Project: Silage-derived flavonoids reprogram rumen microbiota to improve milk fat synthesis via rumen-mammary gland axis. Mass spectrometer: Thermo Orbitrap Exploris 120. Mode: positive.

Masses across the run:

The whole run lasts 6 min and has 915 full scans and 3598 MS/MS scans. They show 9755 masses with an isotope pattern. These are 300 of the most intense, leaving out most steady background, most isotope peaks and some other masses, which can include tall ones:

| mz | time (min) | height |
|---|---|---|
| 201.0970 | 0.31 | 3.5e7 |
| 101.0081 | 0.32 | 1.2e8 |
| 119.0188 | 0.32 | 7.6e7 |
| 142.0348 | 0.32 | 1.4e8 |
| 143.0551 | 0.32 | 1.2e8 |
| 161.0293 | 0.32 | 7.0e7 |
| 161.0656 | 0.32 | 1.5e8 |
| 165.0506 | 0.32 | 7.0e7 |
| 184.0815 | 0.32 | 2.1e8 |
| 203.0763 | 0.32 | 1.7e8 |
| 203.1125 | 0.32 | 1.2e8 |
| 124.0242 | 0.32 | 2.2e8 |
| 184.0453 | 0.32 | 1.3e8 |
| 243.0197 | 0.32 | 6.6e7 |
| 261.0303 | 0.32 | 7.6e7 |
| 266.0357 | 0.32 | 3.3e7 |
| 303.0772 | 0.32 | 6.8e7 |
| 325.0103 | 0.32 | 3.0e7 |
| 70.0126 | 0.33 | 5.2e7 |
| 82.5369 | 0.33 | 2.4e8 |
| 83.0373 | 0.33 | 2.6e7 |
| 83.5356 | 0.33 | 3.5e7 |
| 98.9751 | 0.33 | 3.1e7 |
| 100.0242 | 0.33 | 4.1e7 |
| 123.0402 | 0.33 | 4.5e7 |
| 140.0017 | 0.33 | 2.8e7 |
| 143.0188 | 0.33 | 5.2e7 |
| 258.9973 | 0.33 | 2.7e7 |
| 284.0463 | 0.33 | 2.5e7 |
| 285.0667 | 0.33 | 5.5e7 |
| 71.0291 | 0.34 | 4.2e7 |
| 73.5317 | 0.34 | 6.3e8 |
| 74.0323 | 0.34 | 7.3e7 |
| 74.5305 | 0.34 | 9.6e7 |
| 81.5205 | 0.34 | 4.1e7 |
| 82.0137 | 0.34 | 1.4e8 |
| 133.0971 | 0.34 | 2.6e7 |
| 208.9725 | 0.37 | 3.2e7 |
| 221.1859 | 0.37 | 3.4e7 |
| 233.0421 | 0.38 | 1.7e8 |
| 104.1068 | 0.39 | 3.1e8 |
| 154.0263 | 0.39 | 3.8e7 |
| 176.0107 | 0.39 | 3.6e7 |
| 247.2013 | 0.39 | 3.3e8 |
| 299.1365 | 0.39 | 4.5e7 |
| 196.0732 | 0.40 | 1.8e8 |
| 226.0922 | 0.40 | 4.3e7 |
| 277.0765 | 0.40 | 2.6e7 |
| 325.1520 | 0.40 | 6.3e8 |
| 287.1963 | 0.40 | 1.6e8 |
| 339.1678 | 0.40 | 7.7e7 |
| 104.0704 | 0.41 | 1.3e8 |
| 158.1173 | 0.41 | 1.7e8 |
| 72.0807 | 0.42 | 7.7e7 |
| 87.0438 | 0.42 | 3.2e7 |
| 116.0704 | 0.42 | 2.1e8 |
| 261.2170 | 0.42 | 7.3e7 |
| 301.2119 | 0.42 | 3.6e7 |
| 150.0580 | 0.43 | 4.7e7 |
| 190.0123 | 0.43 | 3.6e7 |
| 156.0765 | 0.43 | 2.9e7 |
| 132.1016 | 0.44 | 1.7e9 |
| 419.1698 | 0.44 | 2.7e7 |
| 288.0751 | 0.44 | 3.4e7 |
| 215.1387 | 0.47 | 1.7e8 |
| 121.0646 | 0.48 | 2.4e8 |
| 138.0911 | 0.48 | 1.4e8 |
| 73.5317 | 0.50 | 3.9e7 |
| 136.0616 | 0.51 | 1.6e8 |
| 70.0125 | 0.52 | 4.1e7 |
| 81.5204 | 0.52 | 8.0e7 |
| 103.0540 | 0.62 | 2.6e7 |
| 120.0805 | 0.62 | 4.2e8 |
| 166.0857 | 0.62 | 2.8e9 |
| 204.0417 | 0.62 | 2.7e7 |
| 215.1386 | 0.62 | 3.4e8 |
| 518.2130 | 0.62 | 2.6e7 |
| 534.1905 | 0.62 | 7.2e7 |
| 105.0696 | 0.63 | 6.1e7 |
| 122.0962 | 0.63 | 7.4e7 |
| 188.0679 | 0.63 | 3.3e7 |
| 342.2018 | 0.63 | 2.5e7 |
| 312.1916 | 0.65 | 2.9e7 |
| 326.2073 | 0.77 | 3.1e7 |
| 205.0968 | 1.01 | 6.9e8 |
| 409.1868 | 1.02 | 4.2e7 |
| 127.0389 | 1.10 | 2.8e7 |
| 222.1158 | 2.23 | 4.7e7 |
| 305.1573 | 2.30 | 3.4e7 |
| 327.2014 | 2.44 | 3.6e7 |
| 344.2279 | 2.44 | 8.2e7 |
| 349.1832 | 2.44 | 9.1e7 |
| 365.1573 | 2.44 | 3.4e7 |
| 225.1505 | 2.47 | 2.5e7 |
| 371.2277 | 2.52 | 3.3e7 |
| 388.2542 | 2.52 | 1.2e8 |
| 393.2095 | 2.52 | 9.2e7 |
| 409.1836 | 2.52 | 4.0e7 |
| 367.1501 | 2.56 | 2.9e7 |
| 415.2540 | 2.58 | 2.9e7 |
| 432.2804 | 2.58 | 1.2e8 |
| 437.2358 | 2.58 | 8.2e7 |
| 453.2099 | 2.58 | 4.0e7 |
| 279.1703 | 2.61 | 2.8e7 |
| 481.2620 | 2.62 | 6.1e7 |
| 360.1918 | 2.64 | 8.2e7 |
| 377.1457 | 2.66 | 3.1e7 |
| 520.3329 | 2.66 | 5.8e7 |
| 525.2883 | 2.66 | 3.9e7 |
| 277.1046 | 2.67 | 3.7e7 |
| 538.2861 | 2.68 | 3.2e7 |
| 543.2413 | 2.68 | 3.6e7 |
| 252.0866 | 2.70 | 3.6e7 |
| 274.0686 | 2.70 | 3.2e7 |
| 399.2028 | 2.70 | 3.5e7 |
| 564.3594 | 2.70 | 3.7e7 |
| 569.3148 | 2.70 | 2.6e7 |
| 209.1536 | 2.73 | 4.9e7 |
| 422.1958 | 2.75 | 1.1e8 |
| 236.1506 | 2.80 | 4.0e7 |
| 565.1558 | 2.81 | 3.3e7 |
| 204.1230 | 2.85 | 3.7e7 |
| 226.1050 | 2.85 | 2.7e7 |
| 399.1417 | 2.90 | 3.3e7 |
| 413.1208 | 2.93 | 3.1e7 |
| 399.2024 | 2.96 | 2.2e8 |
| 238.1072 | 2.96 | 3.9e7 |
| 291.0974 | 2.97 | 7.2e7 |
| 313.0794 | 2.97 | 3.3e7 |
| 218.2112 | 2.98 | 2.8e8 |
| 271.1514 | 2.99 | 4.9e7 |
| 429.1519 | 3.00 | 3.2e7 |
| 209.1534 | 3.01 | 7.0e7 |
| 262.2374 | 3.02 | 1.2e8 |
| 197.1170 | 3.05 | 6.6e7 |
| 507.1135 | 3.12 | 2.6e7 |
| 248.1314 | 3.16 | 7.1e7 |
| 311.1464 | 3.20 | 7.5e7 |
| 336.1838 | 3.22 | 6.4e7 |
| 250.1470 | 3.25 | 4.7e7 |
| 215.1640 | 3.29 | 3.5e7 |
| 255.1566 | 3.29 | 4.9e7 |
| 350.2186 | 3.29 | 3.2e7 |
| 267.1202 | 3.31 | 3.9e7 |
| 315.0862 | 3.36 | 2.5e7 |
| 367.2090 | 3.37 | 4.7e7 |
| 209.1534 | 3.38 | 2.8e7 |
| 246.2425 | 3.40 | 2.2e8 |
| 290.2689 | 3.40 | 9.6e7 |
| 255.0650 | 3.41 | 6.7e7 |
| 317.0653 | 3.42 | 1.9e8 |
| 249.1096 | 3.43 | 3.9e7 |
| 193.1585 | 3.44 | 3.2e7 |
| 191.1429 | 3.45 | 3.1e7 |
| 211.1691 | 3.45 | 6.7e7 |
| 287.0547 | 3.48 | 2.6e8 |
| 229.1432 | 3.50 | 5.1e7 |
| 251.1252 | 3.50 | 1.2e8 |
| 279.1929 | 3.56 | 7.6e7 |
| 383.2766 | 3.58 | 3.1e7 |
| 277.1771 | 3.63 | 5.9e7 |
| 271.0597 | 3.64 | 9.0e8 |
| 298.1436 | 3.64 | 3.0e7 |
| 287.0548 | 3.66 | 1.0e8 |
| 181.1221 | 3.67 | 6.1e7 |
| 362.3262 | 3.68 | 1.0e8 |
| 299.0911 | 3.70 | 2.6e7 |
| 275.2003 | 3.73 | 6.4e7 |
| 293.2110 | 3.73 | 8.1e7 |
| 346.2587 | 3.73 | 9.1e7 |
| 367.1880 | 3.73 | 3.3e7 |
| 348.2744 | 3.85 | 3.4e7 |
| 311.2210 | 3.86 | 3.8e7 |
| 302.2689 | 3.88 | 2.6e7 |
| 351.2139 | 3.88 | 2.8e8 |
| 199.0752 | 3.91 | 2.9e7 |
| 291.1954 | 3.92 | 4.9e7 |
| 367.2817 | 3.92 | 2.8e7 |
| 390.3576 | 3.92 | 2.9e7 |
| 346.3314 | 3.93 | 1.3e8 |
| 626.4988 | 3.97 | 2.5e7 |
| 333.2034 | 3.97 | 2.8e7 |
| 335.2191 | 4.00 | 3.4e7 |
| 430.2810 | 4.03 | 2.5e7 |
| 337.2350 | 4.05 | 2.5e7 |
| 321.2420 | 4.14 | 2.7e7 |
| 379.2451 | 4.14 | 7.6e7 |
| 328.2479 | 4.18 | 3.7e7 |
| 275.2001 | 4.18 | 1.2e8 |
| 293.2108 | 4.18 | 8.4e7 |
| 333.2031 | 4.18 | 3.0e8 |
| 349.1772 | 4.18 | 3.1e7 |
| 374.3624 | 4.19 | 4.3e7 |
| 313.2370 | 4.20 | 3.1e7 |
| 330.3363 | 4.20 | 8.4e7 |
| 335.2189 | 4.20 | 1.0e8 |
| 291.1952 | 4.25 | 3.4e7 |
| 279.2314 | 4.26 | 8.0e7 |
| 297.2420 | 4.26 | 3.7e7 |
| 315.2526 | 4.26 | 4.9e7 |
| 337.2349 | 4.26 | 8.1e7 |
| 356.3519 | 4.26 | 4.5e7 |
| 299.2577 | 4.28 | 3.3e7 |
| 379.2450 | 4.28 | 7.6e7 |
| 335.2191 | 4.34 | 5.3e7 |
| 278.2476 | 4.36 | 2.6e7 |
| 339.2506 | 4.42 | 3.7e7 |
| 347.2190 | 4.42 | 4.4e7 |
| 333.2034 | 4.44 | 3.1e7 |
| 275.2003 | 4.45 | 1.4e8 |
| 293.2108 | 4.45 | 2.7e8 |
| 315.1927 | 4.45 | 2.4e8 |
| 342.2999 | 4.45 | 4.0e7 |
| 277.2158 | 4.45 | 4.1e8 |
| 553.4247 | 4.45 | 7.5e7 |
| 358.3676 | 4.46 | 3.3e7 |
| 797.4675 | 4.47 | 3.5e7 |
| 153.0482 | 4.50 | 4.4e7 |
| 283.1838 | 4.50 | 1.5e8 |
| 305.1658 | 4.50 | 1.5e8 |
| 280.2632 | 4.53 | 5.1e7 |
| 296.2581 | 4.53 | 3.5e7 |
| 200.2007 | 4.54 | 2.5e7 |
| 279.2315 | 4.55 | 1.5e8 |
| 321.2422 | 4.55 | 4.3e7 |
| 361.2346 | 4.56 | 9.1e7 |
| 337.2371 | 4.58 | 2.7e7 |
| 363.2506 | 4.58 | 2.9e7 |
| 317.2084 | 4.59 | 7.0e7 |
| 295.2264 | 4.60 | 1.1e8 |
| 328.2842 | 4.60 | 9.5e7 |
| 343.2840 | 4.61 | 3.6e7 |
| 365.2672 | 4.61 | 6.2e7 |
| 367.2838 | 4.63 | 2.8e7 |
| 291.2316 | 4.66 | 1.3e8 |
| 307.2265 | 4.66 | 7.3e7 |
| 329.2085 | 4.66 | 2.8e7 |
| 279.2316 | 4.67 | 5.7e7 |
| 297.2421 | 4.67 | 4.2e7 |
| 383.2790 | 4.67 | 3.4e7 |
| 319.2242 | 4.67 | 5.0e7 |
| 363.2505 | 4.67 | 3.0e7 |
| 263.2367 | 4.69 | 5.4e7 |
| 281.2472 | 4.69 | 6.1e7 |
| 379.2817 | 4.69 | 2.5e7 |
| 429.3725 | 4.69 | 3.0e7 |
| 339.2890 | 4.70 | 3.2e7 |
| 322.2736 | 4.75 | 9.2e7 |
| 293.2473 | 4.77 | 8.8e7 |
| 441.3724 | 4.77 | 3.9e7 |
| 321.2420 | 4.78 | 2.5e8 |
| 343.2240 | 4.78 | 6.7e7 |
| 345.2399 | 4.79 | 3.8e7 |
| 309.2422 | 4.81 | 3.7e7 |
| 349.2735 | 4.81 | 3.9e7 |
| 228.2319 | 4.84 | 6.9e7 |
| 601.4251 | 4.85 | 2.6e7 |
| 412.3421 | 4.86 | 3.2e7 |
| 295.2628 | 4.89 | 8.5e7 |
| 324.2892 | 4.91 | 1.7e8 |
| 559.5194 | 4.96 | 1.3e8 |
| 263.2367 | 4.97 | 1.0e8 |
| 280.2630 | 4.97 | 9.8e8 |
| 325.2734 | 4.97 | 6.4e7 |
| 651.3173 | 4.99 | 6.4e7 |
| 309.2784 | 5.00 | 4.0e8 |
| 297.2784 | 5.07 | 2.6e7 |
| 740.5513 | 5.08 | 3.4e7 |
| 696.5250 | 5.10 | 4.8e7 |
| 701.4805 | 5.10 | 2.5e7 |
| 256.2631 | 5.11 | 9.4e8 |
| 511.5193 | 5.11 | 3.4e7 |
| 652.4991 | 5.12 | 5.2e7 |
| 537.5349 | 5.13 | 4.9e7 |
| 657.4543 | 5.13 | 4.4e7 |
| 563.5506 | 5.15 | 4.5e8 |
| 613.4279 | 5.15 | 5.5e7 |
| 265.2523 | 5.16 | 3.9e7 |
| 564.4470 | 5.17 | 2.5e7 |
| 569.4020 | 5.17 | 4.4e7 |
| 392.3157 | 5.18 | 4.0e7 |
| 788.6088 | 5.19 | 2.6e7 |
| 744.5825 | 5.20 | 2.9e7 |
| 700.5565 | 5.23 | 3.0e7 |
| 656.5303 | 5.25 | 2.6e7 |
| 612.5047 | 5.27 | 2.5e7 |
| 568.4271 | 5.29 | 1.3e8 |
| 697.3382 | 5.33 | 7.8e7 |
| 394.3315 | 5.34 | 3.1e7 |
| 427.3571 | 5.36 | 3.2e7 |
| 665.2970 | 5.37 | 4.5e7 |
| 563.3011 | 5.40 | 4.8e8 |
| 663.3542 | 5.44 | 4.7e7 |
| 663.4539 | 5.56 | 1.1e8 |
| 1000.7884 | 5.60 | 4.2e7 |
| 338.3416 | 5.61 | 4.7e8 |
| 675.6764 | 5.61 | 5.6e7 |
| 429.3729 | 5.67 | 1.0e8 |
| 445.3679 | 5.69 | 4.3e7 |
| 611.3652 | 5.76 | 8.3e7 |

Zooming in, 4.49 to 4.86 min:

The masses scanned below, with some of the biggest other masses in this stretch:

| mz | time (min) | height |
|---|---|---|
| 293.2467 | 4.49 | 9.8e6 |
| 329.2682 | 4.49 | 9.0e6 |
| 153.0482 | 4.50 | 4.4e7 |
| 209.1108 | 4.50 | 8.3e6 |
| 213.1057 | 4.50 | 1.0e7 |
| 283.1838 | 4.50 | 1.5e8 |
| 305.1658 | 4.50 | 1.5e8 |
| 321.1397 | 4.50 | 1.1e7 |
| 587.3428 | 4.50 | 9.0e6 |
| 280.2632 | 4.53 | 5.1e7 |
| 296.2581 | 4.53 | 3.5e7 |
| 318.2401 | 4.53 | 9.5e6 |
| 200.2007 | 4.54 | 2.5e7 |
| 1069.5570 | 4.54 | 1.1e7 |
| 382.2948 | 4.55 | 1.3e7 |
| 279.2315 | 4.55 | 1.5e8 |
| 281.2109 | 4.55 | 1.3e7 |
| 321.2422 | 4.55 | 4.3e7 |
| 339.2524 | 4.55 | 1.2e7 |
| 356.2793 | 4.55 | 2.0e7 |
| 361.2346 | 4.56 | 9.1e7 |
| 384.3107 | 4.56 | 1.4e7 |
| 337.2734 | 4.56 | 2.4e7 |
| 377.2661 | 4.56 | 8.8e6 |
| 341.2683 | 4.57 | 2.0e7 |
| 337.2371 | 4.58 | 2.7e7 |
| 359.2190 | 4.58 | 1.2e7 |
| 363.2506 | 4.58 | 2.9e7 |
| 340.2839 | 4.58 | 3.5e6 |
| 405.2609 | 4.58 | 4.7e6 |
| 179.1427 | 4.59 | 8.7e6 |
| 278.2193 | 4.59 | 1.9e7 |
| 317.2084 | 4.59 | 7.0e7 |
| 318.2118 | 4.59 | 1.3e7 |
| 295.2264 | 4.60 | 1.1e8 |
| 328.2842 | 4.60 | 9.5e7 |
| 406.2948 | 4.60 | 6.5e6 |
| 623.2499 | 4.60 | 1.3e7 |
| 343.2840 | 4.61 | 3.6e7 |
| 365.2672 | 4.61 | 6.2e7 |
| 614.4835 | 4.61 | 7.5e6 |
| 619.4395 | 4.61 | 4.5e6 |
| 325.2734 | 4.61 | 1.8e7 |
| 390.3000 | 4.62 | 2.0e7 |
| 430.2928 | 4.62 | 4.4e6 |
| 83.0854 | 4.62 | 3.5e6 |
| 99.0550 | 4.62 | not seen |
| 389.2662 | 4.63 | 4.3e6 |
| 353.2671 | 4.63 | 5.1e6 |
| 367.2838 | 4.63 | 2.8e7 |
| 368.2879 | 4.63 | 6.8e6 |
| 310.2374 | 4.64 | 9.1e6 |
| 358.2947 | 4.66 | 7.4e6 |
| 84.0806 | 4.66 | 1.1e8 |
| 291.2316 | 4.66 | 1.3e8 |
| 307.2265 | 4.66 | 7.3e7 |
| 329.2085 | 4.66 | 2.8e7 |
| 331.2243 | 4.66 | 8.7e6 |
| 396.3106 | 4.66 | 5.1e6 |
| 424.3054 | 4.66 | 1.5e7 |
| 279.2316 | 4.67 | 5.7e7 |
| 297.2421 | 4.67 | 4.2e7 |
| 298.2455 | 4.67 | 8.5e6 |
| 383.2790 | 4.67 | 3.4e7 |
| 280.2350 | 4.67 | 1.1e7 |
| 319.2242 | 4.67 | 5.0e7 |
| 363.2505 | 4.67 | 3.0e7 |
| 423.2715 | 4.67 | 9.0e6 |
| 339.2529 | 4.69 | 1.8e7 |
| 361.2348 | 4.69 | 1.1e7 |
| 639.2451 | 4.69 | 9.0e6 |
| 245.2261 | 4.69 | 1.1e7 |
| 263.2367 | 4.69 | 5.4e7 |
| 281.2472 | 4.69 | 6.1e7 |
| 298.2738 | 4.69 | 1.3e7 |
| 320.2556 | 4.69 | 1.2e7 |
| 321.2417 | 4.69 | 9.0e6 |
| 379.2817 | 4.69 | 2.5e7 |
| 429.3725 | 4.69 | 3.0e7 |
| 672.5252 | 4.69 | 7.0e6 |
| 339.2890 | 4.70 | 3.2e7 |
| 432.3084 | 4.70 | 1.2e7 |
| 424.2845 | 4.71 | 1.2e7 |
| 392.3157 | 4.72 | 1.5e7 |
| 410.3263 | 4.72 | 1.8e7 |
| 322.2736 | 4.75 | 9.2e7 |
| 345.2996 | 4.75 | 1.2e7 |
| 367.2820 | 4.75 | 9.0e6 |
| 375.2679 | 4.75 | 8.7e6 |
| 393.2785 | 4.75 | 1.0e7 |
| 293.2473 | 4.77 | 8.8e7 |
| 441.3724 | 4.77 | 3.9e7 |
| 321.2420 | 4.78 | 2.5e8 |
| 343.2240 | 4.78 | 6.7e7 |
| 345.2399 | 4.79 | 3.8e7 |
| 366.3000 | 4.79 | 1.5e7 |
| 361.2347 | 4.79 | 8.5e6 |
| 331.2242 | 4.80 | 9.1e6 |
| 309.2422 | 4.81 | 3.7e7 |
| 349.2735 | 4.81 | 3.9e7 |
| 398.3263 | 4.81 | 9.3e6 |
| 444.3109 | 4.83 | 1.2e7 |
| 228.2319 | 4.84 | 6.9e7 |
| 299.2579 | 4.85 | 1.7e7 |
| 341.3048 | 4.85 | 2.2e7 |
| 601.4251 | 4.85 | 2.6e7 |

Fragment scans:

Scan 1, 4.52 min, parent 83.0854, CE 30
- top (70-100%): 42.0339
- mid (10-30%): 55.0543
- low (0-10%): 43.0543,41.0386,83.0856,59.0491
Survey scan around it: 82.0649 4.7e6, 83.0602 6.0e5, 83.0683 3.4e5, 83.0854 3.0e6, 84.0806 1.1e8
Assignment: The ion is C6H11+. May be an in-source fragment. Some main peaks are unassigned, so the spectrum may be mixed.

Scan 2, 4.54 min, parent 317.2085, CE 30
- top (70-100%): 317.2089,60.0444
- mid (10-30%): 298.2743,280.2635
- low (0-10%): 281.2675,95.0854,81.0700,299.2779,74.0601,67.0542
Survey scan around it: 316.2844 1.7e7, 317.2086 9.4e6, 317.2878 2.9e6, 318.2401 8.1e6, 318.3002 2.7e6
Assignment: The ion is C18H30NaO3+. Another ion of the same compound would help confirm this.

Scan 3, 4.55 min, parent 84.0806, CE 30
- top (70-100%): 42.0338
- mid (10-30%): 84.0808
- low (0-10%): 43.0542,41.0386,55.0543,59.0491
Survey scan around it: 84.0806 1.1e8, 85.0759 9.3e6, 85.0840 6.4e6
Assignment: The ion is C5H10N+.
Assigned peaks:
  42.0338 C2H4N+
  43.0542 C3H7+
  84.0808 C5H10N+ (precursor)

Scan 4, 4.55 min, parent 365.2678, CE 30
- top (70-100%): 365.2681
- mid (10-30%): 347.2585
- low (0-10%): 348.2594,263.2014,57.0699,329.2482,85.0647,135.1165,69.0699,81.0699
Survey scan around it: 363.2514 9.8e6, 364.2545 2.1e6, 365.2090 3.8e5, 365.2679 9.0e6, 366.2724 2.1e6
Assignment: Best ion formula, uncertain: C20H38NaO4+. Another ion of the same compound would help confirm this.

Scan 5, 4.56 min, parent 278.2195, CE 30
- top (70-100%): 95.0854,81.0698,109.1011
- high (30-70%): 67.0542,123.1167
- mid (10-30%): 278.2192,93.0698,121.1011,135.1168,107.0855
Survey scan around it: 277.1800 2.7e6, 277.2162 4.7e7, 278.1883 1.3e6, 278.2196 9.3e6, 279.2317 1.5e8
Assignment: Likely formula C18H30O3 ([M+H-H2O]+, ion C18H29O2+). What was isolated is the M+1 isotope of that ion.

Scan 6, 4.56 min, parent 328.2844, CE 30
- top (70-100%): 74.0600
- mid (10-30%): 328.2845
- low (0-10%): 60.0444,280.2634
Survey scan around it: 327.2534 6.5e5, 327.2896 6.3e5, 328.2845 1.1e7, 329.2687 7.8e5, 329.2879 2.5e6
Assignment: Level 3: related to the [M+H]+ ion of 3-hydroxyhexadecanoyl serine, CCCCCCCCCCCCCC(O)CC(=O)NC(CO)C(=O)O, with -O2 (-31.9898 Da). Likely C19H37NO3, observed as [M+H]+. Suggests two oxygens fewer. The scaffold is a hypothesis.
Assigned peaks:
  60.0444 C2H6NO+
  74.0600 C3H8NO+
  328.2845 C19H38NO3+ (precursor)

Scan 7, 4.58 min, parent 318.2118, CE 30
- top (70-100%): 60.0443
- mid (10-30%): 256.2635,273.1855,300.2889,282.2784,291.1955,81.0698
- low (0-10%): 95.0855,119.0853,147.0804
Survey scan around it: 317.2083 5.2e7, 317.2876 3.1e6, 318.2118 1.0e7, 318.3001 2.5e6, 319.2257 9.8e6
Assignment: Small ions: 95.0855 C7H11+, 81.0698 C6H9+, 60.0443 C2H6NO+.

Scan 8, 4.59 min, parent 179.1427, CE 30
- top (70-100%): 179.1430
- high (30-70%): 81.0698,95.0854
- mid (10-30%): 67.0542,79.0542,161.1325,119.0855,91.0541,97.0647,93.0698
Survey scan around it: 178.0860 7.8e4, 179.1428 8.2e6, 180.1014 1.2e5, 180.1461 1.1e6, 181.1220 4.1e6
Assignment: The ion is C12H19O+.
Assigned peaks:
  67.0542 C5H7+
  79.0542 C6H7+
  81.0698 C6H9+
  91.0541 C7H7+
  93.0698 C7H9+
  95.0854 C7H11+
  97.0647 C6H9O+
  119.0855 C9H11+
  161.1325 C12H17+
  179.1430 C12H19O+ (precursor)

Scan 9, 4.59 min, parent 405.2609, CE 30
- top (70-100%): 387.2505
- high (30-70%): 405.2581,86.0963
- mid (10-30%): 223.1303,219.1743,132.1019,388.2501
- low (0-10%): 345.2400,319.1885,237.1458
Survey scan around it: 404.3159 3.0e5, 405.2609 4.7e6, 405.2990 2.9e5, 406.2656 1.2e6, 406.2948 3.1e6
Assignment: Precursor loses H2O to 387.2505. Small ions: 132.1019 C6H14NO2+, 86.0963 C5H12N+. Often a marker: 86.0963 (leucine or isoleucine immonium); isomers are possible.

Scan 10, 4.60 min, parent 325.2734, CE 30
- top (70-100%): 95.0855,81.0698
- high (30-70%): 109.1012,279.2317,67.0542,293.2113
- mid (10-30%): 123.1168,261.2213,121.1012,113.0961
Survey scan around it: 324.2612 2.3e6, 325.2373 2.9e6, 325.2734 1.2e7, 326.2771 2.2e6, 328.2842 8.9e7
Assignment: Likely formula C20H36O3 ([M+H]+, ion C20H37O3+).
Assigned peaks:
  67.0542 C5H7+
  81.0698 C6H9+
  95.0855 C7H11+
  109.1012 C8H13+
  113.0961 C7H13O+
  121.1012 C9H13+
  123.1168 C9H15+
  261.2213 C18H29O+
  279.2317 C18H31O2+

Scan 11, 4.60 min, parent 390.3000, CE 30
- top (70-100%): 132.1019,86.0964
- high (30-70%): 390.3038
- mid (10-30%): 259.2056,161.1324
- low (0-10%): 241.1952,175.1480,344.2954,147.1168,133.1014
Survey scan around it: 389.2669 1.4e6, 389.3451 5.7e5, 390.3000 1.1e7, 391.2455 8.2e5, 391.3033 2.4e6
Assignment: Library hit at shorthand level: FA 18:4 amide of leucine | C24H39NO3 | [M+H]+.
Assigned peaks:
  86.0964 C5H12N+
  132.1019 C6H14NO2+
  133.1014 C10H13+
  147.1168 C11H15+
  161.1324 C12H17+
  175.1480 C13H19+
  241.1952 C18H25+
  259.2056 C18H27O+
  344.2954 C23H38NO+
  390.3038 C24H40NO3+ (precursor)

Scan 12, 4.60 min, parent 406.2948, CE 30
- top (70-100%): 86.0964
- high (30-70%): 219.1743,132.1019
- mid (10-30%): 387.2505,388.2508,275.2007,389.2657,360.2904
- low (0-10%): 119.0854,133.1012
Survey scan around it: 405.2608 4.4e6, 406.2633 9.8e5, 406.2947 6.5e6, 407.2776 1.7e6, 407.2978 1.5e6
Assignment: The ion is C24H40NO4+.
Assigned peaks:
  86.0964 C5H12N+
  119.0854 C9H11+
  132.1019 C6H14NO2+
  133.1012 C10H13+
  219.1743 C15H23O+
  275.2007 C18H27O2+
  360.2904 C23H38NO2+

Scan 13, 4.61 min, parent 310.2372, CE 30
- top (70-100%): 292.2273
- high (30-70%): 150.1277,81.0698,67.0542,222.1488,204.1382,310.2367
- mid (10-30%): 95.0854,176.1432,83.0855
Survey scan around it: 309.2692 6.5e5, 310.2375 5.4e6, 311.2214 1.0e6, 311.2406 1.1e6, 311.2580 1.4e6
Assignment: The ion is C18H32NO3+.
Assigned peaks:
  67.0542 C5H7+
  81.0698 C6H9+
  83.0855 C6H11+
  95.0854 C7H11+
  150.1277 C10H16N+
  176.1432 C12H18N+
  222.1488 C13H20NO2+
  292.2273 C18H30NO2+
  310.2367 C18H32NO3+ (precursor)

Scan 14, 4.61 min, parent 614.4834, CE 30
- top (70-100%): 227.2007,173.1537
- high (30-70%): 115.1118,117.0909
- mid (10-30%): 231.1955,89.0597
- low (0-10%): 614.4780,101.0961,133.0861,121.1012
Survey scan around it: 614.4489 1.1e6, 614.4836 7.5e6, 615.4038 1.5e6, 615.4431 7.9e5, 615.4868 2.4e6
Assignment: Likely formula C31H64O10 ([M+NH4]+, ion C31H68NO10+).
Assigned peaks:
  89.0597 C4H9O2+
  101.0961 C6H13O+
  115.1118 C7H15O+
  117.0909 C6H13O2+
  121.1012 C9H13+
  133.0861 C6H13O3+
  173.1537 C10H21O2+
  227.2007 C14H27O2+
  231.1955 C13H27O3+
  614.4780 C31H68NO10+ (precursor)
Possible structures for C31H64O10 [M+NH4]+ (probability):
  43% CCCCOCC(C)OCC(C)OCC(C)OCC(C)OCC(C)OCC(C)OCC(C)OCC(C)OCC(C)O
  14% CCCCOC(C)COC(C)COC(C)COC(C)COC(C)COC(C)COC(C)COC(C)COC(C)CO
  43% none of these

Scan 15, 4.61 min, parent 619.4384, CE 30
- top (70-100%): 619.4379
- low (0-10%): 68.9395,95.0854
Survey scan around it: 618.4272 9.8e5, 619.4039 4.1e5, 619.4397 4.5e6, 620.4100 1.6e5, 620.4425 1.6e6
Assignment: Elutes with scan 14, and together they fit one molecule, C31H64O10, as [M+NH4]+ there and [M+Na]+ here. The ion is then C31H64NaO10+.

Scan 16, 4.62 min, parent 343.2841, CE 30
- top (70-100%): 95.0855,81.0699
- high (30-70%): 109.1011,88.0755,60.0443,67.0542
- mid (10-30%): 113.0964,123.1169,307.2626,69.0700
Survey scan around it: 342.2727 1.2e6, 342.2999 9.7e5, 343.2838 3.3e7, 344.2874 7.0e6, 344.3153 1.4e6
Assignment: A weak lead: FA 18:1;O ester of ethylene glycol, C20H38O4, [M+H]+.
Assigned peaks:
  67.0542 C5H7+
  69.0700 C5H9+
  81.0699 C6H9+
  95.0855 C7H11+
  109.1011 C8H13+
  113.0964 C7H13O+
  123.1169 C9H15+
  307.2626 C20H35O2+

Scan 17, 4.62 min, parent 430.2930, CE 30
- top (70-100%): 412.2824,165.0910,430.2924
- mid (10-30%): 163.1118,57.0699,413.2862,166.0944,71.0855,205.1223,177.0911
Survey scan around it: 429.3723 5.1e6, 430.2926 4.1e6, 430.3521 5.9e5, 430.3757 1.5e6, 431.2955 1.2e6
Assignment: Ranked ion formulas (unconfirmed): C24H41NNaO4+, score 0.24. Precursor loses H2O to 412.2824. Small ions: 163.1118 C11H15O+, 71.0855 C5H11+, 57.0699 C4H9+.

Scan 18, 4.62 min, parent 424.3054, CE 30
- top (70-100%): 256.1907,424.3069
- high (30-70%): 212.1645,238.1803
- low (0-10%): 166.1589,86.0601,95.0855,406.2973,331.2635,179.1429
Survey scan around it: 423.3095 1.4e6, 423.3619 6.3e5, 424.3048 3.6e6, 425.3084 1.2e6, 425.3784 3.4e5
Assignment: Best ion formula, uncertain: C24H42NO5+.
Assigned peaks:
  86.0601 C4H8NO+
  95.0855 C7H11+
  166.1589 C11H20N+
  179.1429 C12H19O+
  212.1645 C12H22NO2+
  238.1803 C14H24NO2+
  256.1907 C14H26NO3+
  331.2635 C22H35O2+
  424.3069 C24H42NO5+ (precursor)

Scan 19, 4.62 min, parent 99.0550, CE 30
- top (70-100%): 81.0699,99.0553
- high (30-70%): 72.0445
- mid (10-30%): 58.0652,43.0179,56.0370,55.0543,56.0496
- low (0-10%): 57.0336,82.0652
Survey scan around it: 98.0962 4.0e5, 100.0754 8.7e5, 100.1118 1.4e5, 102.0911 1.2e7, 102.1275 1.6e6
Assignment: Best ion formula, uncertain: C4H7N2O+. This spectrum alone may not be enough to confirm it.

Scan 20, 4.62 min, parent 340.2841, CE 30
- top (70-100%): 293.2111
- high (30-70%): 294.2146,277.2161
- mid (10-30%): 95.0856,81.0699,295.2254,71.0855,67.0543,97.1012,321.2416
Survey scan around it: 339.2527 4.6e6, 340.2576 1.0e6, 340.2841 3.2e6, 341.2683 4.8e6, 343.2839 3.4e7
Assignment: Likely formula C20H34O3 ([M+NH4]+, ion C20H38NO3+).
Assigned peaks:
  67.0543 C5H7+
  71.0855 C5H11+
  81.0699 C6H9+
  95.0856 C7H11+
  97.1012 C7H13+
  277.2161 C18H29O2+

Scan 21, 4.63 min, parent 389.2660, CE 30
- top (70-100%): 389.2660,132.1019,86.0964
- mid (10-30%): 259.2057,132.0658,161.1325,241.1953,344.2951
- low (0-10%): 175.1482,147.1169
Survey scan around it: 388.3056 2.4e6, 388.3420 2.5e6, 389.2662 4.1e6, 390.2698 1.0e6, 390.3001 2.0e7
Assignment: Small ions: 161.1325 C12H17+, 147.1169 C11H15+, 132.1019 C6H14NO2+, 132.0658 C5H10NO3+, 86.0964 C5H12N+. Often a marker: 86.0964 (leucine or isoleucine immonium); isomers are possible.

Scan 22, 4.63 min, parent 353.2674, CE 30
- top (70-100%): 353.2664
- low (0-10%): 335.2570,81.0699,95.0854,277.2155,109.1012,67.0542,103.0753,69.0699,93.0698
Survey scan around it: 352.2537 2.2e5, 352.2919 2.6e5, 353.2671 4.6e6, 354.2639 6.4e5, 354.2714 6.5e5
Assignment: Formula C21H36O4 ([M+H]+), rings plus double bonds: 4. No structure assigned.
Assigned peaks:
  67.0542 C5H7+
  69.0699 C5H9+
  81.0699 C6H9+
  93.0698 C7H9+
  95.0854 C7H11+
  103.0753 C5H11O2+
  109.1012 C8H13+
  277.2155 C18H29O2+
  335.2570 C21H35O3+
  353.2664 C21H37O4+ (precursor)

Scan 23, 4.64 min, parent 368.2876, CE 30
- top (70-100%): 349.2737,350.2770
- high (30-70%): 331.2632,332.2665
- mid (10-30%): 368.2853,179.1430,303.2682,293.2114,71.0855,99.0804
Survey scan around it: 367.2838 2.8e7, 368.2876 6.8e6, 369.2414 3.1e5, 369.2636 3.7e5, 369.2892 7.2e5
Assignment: Likely formula C22H38O4 ([M+H]+, ion C22H39O4+). What was isolated is the M+1 isotope of that ion.

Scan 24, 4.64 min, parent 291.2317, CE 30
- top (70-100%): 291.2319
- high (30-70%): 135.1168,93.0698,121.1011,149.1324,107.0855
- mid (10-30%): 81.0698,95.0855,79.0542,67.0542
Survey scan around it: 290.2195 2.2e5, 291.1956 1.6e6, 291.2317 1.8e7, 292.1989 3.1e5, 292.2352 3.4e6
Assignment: The ion is C19H31O2+. Class: Fatty Acyls.
Assigned peaks:
  67.0542 C5H7+
  79.0542 C6H7+
  81.0698 C6H9+
  93.0698 C7H9+
  95.0855 C7H11+
  107.0855 C8H11+
  121.1011 C9H13+
  135.1168 C10H15+
  149.1324 C11H17+
  291.2319 C19H31O2+ (precursor)

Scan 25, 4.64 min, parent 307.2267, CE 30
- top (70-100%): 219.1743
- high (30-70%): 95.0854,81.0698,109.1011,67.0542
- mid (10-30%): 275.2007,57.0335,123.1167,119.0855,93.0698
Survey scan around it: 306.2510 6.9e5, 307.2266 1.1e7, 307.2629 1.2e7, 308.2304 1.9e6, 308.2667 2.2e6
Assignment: The ion is C19H31O3+.
Assigned peaks:
  57.0335 C3H5O+
  67.0542 C5H7+
  81.0698 C6H9+
  93.0698 C7H9+
  95.0854 C7H11+
  109.1011 C8H13+
  119.0855 C9H11+
  123.1167 C9H15+
  219.1743 C15H23O+
  275.2007 C18H27O2+

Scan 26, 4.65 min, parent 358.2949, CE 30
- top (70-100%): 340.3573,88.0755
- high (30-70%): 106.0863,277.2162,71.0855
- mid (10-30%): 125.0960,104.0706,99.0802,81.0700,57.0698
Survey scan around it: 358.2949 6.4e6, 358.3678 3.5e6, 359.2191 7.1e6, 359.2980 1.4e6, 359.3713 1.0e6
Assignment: Best ion formula, uncertain: C20H40NO4+.
Assigned peaks:
  57.0698 C4H9+
  71.0855 C5H11+
  81.0700 C6H9+
  99.0802 C6H11O+
  125.0960 C8H13O+
  277.2162 C18H29O2+

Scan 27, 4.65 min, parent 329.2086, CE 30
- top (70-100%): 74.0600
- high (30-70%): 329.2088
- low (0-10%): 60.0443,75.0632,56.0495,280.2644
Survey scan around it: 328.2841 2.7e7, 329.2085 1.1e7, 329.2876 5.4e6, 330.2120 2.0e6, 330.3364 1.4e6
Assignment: The ion is C19H30NaO3+. Another ion of the same compound would help confirm this. Some main peaks are unassigned, so the spectrum may be mixed.

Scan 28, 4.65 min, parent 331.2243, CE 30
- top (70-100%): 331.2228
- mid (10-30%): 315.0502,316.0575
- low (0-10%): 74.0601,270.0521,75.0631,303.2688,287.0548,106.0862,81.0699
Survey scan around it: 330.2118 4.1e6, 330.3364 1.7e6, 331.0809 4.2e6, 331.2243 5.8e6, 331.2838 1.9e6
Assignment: Small ions: 106.0862 C4H12NO2+, 81.0699 C6H9+, 74.0601 C3H8NO+. The spectrum may be mixed.

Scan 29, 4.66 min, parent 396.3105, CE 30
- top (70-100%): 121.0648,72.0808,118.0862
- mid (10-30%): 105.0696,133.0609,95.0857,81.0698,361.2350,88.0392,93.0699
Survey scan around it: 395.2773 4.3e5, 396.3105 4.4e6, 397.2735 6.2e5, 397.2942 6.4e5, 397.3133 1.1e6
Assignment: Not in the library, but it fragments like FA 16:1 amide of norvaline offset by +42.0106 = +C2H2O. Ion C23H42NO4+, neutral C23H41NO4. Treat the relationship as a lead only.
Assigned peaks:
  72.0808 C4H10N+
  81.0698 C6H9+
  93.0699 C7H9+
  95.0857 C7H11+
  105.0696 C8H9+
  118.0862 C5H12NO2+
  121.0648 C8H9O+

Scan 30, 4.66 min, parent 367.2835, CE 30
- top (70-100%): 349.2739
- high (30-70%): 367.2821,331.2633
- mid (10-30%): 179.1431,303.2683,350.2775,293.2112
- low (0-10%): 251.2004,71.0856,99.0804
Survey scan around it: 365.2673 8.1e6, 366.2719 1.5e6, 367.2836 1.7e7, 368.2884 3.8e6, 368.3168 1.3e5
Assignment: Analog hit: FA 18:2;O | [M+H]+ | delta +70.0419 | +C4H6O. Ion C22H39O4+, neutral C22H38O4. The formula is firmer than the structure.
Assigned peaks:
  99.0804 C6H11O+
  179.1431 C12H19O+
  251.2004 C16H27O2+
  293.2112 C18H29O3+
  303.2683 C21H35O+
  331.2633 C22H35O2+
  349.2739 C22H37O3+
  367.2821 C22H39O4+ (precursor)

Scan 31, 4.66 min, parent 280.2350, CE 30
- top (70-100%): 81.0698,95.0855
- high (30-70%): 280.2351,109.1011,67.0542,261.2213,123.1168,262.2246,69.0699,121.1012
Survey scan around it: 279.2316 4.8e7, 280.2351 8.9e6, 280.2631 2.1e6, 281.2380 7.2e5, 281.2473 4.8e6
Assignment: The ion is C18H31O2+. What was isolated is the M+1 isotope of that ion.

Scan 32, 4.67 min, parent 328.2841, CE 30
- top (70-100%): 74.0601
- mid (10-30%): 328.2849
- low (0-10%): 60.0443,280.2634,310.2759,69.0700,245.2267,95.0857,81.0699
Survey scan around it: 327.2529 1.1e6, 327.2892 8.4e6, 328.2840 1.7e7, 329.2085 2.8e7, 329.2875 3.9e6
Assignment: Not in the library, but it fragments like 3-hydroxyhexadecanoyl serine (CCCCCCCCCCCCCC(O)CC(=O)NC(CO)C(=O)O) offset by -31.9898 = -O2. That gives C19H37NO3 ([M+H]+). Most simply two oxygens fewer, position undetermined. The scaffold is a hypothesis.
Assigned peaks:
  60.0443 C2H6NO+
  69.0700 C5H9+
  74.0601 C3H8NO+
  81.0699 C6H9+
  95.0857 C7H11+
  328.2849 C19H38NO3+ (precursor)

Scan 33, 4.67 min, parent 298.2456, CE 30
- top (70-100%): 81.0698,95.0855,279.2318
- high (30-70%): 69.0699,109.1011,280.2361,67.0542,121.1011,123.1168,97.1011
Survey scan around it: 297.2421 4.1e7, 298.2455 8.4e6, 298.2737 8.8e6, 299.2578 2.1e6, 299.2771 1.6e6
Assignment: The ion is C18H33O3+. What was isolated is the M+1 isotope of that ion. The spectrum may be mixed.

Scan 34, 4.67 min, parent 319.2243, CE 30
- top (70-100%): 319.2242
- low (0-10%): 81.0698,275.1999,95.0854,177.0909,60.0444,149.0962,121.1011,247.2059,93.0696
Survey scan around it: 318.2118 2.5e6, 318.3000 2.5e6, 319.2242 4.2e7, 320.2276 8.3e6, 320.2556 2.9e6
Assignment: The ion is C18H32NaO3+. Another ion of the same compound would help confirm this.
Assigned peaks:
  81.0698 C6H9+
  93.0696 C7H9+
  95.0854 C7H11+
  121.1011 C9H13+
  149.0962 C10H13O+
  247.2059 C17H27O+
  319.2242 C18H32NaO3+ (precursor)

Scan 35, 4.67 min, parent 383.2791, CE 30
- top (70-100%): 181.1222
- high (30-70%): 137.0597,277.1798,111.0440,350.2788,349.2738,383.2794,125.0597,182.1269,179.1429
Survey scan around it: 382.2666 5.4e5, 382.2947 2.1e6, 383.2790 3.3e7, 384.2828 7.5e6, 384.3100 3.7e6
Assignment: Likely formula C22H38O5 ([M+H]+, ion C22H39O5+).
Assigned peaks:
  111.0440 C6H7O2+
  125.0597 C7H9O2+
  137.0597 C8H9O2+
  179.1429 C12H19O+
  181.1222 C11H17O2+
  383.2794 C22H39O5+ (precursor)

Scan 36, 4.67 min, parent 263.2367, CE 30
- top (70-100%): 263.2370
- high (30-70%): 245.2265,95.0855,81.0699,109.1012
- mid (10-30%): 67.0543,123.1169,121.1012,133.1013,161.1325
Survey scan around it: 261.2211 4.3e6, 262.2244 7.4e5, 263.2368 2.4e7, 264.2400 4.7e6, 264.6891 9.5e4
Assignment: The ion is C18H31O+.
Assigned peaks:
  67.0543 C5H7+
  81.0699 C6H9+
  95.0855 C7H11+
  109.1012 C8H13+
  121.1012 C9H13+
  123.1169 C9H15+
  133.1013 C10H13+
  161.1325 C12H17+
  245.2265 C18H29+
  263.2370 C18H31O+ (precursor)

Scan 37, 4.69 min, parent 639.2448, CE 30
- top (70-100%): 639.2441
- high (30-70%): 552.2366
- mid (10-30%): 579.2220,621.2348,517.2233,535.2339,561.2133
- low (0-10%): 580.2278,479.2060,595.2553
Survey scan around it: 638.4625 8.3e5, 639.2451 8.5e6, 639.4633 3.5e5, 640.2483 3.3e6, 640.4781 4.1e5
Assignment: Likely formula C35H34N4O8 ([M+H]+, ion C35H35N4O8+). Class: Tetrapyrroles and derivatives.
Assigned peaks:
  561.2133 C33H29N4O5+
  579.2220 C33H31N4O6+
  595.2553 C34H35N4O6+
  621.2348 C35H33N4O7+
  639.2441 C35H35N4O8+ (precursor)

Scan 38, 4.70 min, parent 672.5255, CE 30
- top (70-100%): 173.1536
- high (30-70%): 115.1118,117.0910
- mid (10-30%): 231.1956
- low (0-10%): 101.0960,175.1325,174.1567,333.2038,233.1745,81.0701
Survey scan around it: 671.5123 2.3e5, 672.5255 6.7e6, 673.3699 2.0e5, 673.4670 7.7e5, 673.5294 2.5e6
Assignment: Likely formula C34H70O11 ([M+NH4]+, ion C34H74NO11+).
Assigned peaks:
  101.0960 C6H13O+
  115.1118 C7H15O+
  117.0910 C6H13O2+
  173.1536 C10H21O2+
  175.1325 C9H19O3+
  231.1956 C13H27O3+
  233.1745 C12H25O4+
Possible structures for C34H70O11 [M+NH4]+ (probability):
  15% CCCCOC(C)COC(C)COC(C)COC(C)COC(C)COC(C)COC(C)COC(C)COC(C)COC(C)CO
  12% CCCCOCC(C)OCC(C)OCC(C)OCC(C)OCC(C)OCC(C)OCC(C)OCC(C)OCC(C)OCC(C)O (in silico)
  73% none of these

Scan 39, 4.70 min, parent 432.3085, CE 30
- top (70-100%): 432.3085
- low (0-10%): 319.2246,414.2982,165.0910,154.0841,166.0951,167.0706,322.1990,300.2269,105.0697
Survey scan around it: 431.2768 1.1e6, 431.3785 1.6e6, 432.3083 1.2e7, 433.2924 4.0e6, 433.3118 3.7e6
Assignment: Likely formula C24H43NO4 ([M+Na]+, ion C24H43NNaO4+). Another ion of the same compound would help confirm this.
Assigned peaks:
  105.0697 C8H9+
  154.0841 C6H13NNaO2+
  165.0910 C10H13O2+
  167.0706 C9H11O3+
  319.2246 C18H32NaO3+
  322.1990 C16H29NNaO4+
  414.2982 C24H41NNaO3+
  432.3085 C24H43NNaO4+ (precursor)

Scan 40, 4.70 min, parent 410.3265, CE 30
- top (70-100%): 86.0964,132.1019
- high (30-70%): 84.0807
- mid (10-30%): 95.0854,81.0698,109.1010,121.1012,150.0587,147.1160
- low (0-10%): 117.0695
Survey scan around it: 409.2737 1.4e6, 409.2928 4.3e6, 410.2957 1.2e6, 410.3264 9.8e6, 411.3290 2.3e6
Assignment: Appears at about the same time as scan 39, and together they fit one molecule, C24H43NO4, as [M+Na]+ there and [M+H]+ here. So this ion is probably C24H44NO4+.
Assigned peaks:
  81.0698 C6H9+
  84.0807 C5H10N+
  86.0964 C5H12N+
  95.0854 C7H11+
  109.1010 C8H13+
  117.0695 C9H9+
  121.1012 C9H13+
  132.1019 C6H14NO2+
  147.1160 C11H15+

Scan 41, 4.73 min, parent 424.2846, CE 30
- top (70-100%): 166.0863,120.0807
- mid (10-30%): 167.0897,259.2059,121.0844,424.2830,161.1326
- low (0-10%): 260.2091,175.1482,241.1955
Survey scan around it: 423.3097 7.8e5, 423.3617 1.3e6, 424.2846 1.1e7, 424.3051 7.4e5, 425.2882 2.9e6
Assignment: Likely formula C27H37NO3 ([M+H]+, ion C27H38NO3+). Class: Carboxylic acids and derivatives.
Assigned peaks:
  120.0807 C8H10N+
  161.1326 C12H17+
  166.0863 C9H12NO2+
  175.1482 C13H19+
  241.1955 C18H25+
  259.2059 C18H27O+
  424.2830 C27H38NO3+ (precursor)

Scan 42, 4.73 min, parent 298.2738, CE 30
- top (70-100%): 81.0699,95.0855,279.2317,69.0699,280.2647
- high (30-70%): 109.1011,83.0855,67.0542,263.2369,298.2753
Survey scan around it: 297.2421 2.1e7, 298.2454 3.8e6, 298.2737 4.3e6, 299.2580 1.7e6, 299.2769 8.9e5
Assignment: The ion is C18H36NO2+.
Assigned peaks:
  67.0542 C5H7+
  69.0699 C5H9+
  81.0699 C6H9+
  83.0855 C6H11+
  95.0855 C7H11+
  109.1011 C8H13+
  263.2369 C18H31O+
  280.2647 C18H34NO+
  298.2753 C18H36NO2+ (precursor)

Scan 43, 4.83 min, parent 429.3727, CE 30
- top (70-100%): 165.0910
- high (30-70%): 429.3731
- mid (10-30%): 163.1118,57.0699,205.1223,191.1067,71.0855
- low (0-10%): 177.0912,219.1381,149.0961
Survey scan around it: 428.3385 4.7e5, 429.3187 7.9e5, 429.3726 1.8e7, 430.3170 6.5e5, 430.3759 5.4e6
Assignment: The ion is C29H49O2+.
Assigned peaks:
  57.0699 C4H9+
  71.0855 C5H11+
  149.0961 C10H13O+
  163.1118 C11H15O+
  165.0910 C10H13O2+
  177.0912 C11H13O2+
  191.1067 C12H15O2+
  205.1223 C13H17O2+
  219.1381 C14H19O2+
  429.3731 C29H49O2+ (precursor)
Possible structures (probability):
  12% Cc1c(C)c2c(c(C)c1O)C=CC(C)(CCCC(C)CCCC(C)CCCC(C)C)O2 as [M+H]+
  9% Tocopherylquinone, CC1=C(C)C(=O)C(CCC(C)(O)CCCC(C)CCCC(C)CCCC(C)C)=C(C)C1=O as [M+H-H2O]+
  4% Cc1c(C)c2c(c(C)c1O)CCC(C)(CCCC(C)CCCC(C)CCCC(C)(C)O)O2 as [M+H-H2O]+
  3% 13-hydroxy-alpha-tocopherol, Cc1c(C)c2c(c(C)c1O)CCC(C)(CCCC(C)CCCC(C)CCCC(C)CO)O2 as [M+H-H2O]+
  72% none of these

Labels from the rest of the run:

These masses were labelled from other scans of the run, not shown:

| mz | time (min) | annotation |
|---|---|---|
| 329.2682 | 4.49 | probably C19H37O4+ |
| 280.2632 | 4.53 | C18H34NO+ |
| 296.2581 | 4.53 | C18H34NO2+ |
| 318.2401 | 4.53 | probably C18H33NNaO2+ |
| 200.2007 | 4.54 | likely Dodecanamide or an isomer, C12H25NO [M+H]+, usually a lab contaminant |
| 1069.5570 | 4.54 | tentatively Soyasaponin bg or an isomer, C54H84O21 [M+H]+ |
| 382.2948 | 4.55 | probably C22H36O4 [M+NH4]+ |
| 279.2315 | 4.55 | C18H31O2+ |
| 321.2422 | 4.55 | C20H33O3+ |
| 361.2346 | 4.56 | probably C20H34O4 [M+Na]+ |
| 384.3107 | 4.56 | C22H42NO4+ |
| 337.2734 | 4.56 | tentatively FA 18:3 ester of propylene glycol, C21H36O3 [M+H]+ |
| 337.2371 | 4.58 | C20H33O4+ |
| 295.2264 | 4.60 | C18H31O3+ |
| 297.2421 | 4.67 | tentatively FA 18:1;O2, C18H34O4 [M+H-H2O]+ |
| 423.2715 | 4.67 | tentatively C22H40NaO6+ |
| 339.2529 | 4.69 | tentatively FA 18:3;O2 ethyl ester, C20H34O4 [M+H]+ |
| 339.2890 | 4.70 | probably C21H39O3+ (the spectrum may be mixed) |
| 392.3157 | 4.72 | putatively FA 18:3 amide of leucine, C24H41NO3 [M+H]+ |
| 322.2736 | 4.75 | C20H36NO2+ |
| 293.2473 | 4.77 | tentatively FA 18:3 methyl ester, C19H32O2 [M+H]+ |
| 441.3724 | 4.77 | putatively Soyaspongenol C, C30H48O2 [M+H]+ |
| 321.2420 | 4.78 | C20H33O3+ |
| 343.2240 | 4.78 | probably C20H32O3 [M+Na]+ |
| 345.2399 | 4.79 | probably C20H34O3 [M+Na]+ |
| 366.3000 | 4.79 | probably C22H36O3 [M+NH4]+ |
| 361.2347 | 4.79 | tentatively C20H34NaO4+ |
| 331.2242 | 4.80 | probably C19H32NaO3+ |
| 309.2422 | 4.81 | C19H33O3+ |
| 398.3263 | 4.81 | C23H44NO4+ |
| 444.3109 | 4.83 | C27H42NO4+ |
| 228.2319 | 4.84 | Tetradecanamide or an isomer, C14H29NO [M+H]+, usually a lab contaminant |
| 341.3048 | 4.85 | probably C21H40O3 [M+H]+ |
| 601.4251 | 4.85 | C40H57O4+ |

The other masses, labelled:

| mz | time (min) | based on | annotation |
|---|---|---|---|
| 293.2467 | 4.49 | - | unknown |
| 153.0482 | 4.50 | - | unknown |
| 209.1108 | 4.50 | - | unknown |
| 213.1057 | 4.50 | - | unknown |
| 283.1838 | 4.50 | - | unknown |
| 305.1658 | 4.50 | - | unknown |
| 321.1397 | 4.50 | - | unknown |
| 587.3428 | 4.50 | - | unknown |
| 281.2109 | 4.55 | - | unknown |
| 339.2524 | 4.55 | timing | probably [M+H]+ of the molecule that gives 361.2346 (C20H34O4) |
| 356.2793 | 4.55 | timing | probably [M+NH4]+ of the molecule that gives 361.2346 (C20H34O4) |
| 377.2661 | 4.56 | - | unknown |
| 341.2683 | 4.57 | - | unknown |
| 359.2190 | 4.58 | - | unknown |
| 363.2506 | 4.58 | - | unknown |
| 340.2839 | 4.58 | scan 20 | probably C20H34O3 [M+NH4]+ |
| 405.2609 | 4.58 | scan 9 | unknown |
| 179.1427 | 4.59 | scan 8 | C12H19O+ |
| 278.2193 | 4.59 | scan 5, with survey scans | probably an isotope peak of 277.2159 |
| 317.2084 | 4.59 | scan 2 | probably C18H30NaO3+ |
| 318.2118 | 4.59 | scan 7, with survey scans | probably an isotope peak of 317.2084 |
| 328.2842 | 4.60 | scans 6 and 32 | probably C19H37NO3 [M+H]+ |
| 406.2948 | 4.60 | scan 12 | C24H40NO4+ |
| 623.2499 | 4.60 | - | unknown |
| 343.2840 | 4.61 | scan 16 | tentatively FA 18:1;O ester of ethylene glycol, C20H38O4 [M+H]+ |
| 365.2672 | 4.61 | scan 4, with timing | probably [M+Na]+ of the molecule that gives 343.2840 (tentatively FA 18:1;O ester of ethylene glycol) |
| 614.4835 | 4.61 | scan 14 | probably C31H64O10 [M+NH4]+ |
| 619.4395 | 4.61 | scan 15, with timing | probably [M+Na]+ of the molecule that gives 614.4835 (C31H64O10) |
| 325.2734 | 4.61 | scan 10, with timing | probably [M+H-H2O]+ of the molecule that gives 343.2840 (tentatively FA 18:1;O ester of ethylene glycol) |
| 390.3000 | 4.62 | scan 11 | putatively FA 18:4 amide of leucine, C24H39NO3 [M+H]+ |
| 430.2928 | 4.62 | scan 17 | unknown |
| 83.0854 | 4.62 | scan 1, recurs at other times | probably C6H11+ (the spectrum may be mixed) (perhaps background, or a peak's tail) |
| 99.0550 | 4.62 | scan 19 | tentatively C4H7N2O+ (not in the survey scan, so doubtful) |
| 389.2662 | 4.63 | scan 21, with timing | probably [M+Na]+ of the molecule that gives 367.2838 (C22H38O4) |
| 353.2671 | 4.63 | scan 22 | probably C21H36O4 [M+H]+ |
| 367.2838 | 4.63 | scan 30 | probably C22H38O4 [M+H]+ |
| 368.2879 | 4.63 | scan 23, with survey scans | probably an isotope peak of 367.2838 |
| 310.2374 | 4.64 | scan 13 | C18H32NO3+ |
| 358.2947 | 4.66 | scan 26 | tentatively C20H40NO4+ |
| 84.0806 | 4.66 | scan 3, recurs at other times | C5H10N+ (perhaps background, or a peak's tail) |
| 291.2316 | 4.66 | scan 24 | C19H31O2+ |
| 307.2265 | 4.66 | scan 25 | C19H31O3+ |
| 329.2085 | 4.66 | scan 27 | probably C19H30NaO3+ (the spectrum may be mixed) |
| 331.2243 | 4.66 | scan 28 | unknown |
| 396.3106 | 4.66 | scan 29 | C23H42NO4+ |
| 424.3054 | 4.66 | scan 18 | tentatively C24H42NO5+ |
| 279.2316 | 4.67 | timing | probably [M+H-2H2O]+ of the molecule that gives 297.2421 (tentatively FA 18:1;O2) |
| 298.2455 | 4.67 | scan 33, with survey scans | probably an isotope peak of 297.2421 |
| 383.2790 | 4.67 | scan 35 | probably C22H38O5 [M+H]+ |
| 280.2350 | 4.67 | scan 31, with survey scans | probably an isotope peak of 279.2316 |
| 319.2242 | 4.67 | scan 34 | probably C18H32NaO3+ |
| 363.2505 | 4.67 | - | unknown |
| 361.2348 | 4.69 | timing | probably [M+Na]+ of the molecule that gives 339.2529 (tentatively FA 18:3;O2 ethyl ester) |
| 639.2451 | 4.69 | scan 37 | probably C35H34N4O8 [M+H]+ |
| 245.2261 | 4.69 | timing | probably [M+H-2H2O]+ of the molecule that gives 298.2738 (C18H32O2) |
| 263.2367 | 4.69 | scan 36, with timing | probably [M+H-H2O]+ of the molecule that gives 298.2738 (C18H32O2) |
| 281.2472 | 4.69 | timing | probably [M+H]+ of the molecule that gives 298.2738 (C18H32O2) |
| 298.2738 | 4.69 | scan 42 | C18H36NO2+, which with 281.2472, 263.2367 and 245.2261 fits [M+NH4]+ of C18H32O2 |
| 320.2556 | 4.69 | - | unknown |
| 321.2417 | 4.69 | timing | probably [M+H-H2O]+ of the molecule that gives 339.2529 (tentatively FA 18:3;O2 ethyl ester) |
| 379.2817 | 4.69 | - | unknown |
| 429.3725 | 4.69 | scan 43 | C29H49O2+ |
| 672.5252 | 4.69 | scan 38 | probably C34H70O11 [M+NH4]+ |
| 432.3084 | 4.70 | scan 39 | probably C24H43NO4 [M+Na]+ |
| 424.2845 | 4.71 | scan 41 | probably C27H37NO3 [M+H]+ |
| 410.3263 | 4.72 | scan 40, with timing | probably [M+H]+ of the molecule that gives 432.3084 (C24H43NO4) |
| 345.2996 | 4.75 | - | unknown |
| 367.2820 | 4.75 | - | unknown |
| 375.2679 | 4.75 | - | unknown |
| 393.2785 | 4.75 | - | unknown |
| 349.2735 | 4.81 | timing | probably [M+H]+ of the molecule that gives 366.3000 (C22H36O3) |
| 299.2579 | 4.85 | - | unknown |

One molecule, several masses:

- At 4.56 min, 3 masses probably come from one molecule, C20H34O4: 361.2346 [M+Na]+, 339.2524 [M+H]+ and 356.2793 [M+NH4]+.
- At 4.61 min, 3 masses probably come from one molecule, tentatively FA 18:1;O ester of ethylene glycol (C20H38O4): 343.2840 [M+H]+, 365.2672 [M+Na]+ and 325.2734 [M+H-H2O]+.
- At 4.61 min, 2 masses probably come from one molecule, C31H64O10: 614.4835 [M+NH4]+ and 619.4395 [M+Na]+.
- At 4.63 min, 2 masses probably come from one molecule, C22H38O4: 367.2838 [M+H]+ and 389.2662 [M+Na]+.
- At 4.67 min, 2 masses probably come from one molecule, tentatively FA 18:1;O2 (C18H34O4): 297.2421 [M+H-H2O]+ and 279.2316 [M+H-2H2O]+.
- At 4.69 min, 3 masses probably come from one molecule, tentatively FA 18:3;O2 ethyl ester (C20H34O4): 339.2529 [M+H]+, 361.2348 [M+Na]+ and 321.2417 [M+H-H2O]+.
- At 4.69 min, 4 masses probably come from one molecule, C18H32O2: 298.2738 [M+NH4]+, 281.2472 [M+H]+, 263.2367 [M+H-H2O]+ and 245.2261 [M+H-2H2O]+.
- At 4.70 min, 2 masses probably come from one molecule, C24H43NO4: 432.3084 [M+Na]+ and 410.3263 [M+H]+.
- At 4.79 min, 2 masses probably come from one molecule, C22H36O3: 366.3000 [M+NH4]+ and 349.2735 [M+H]+.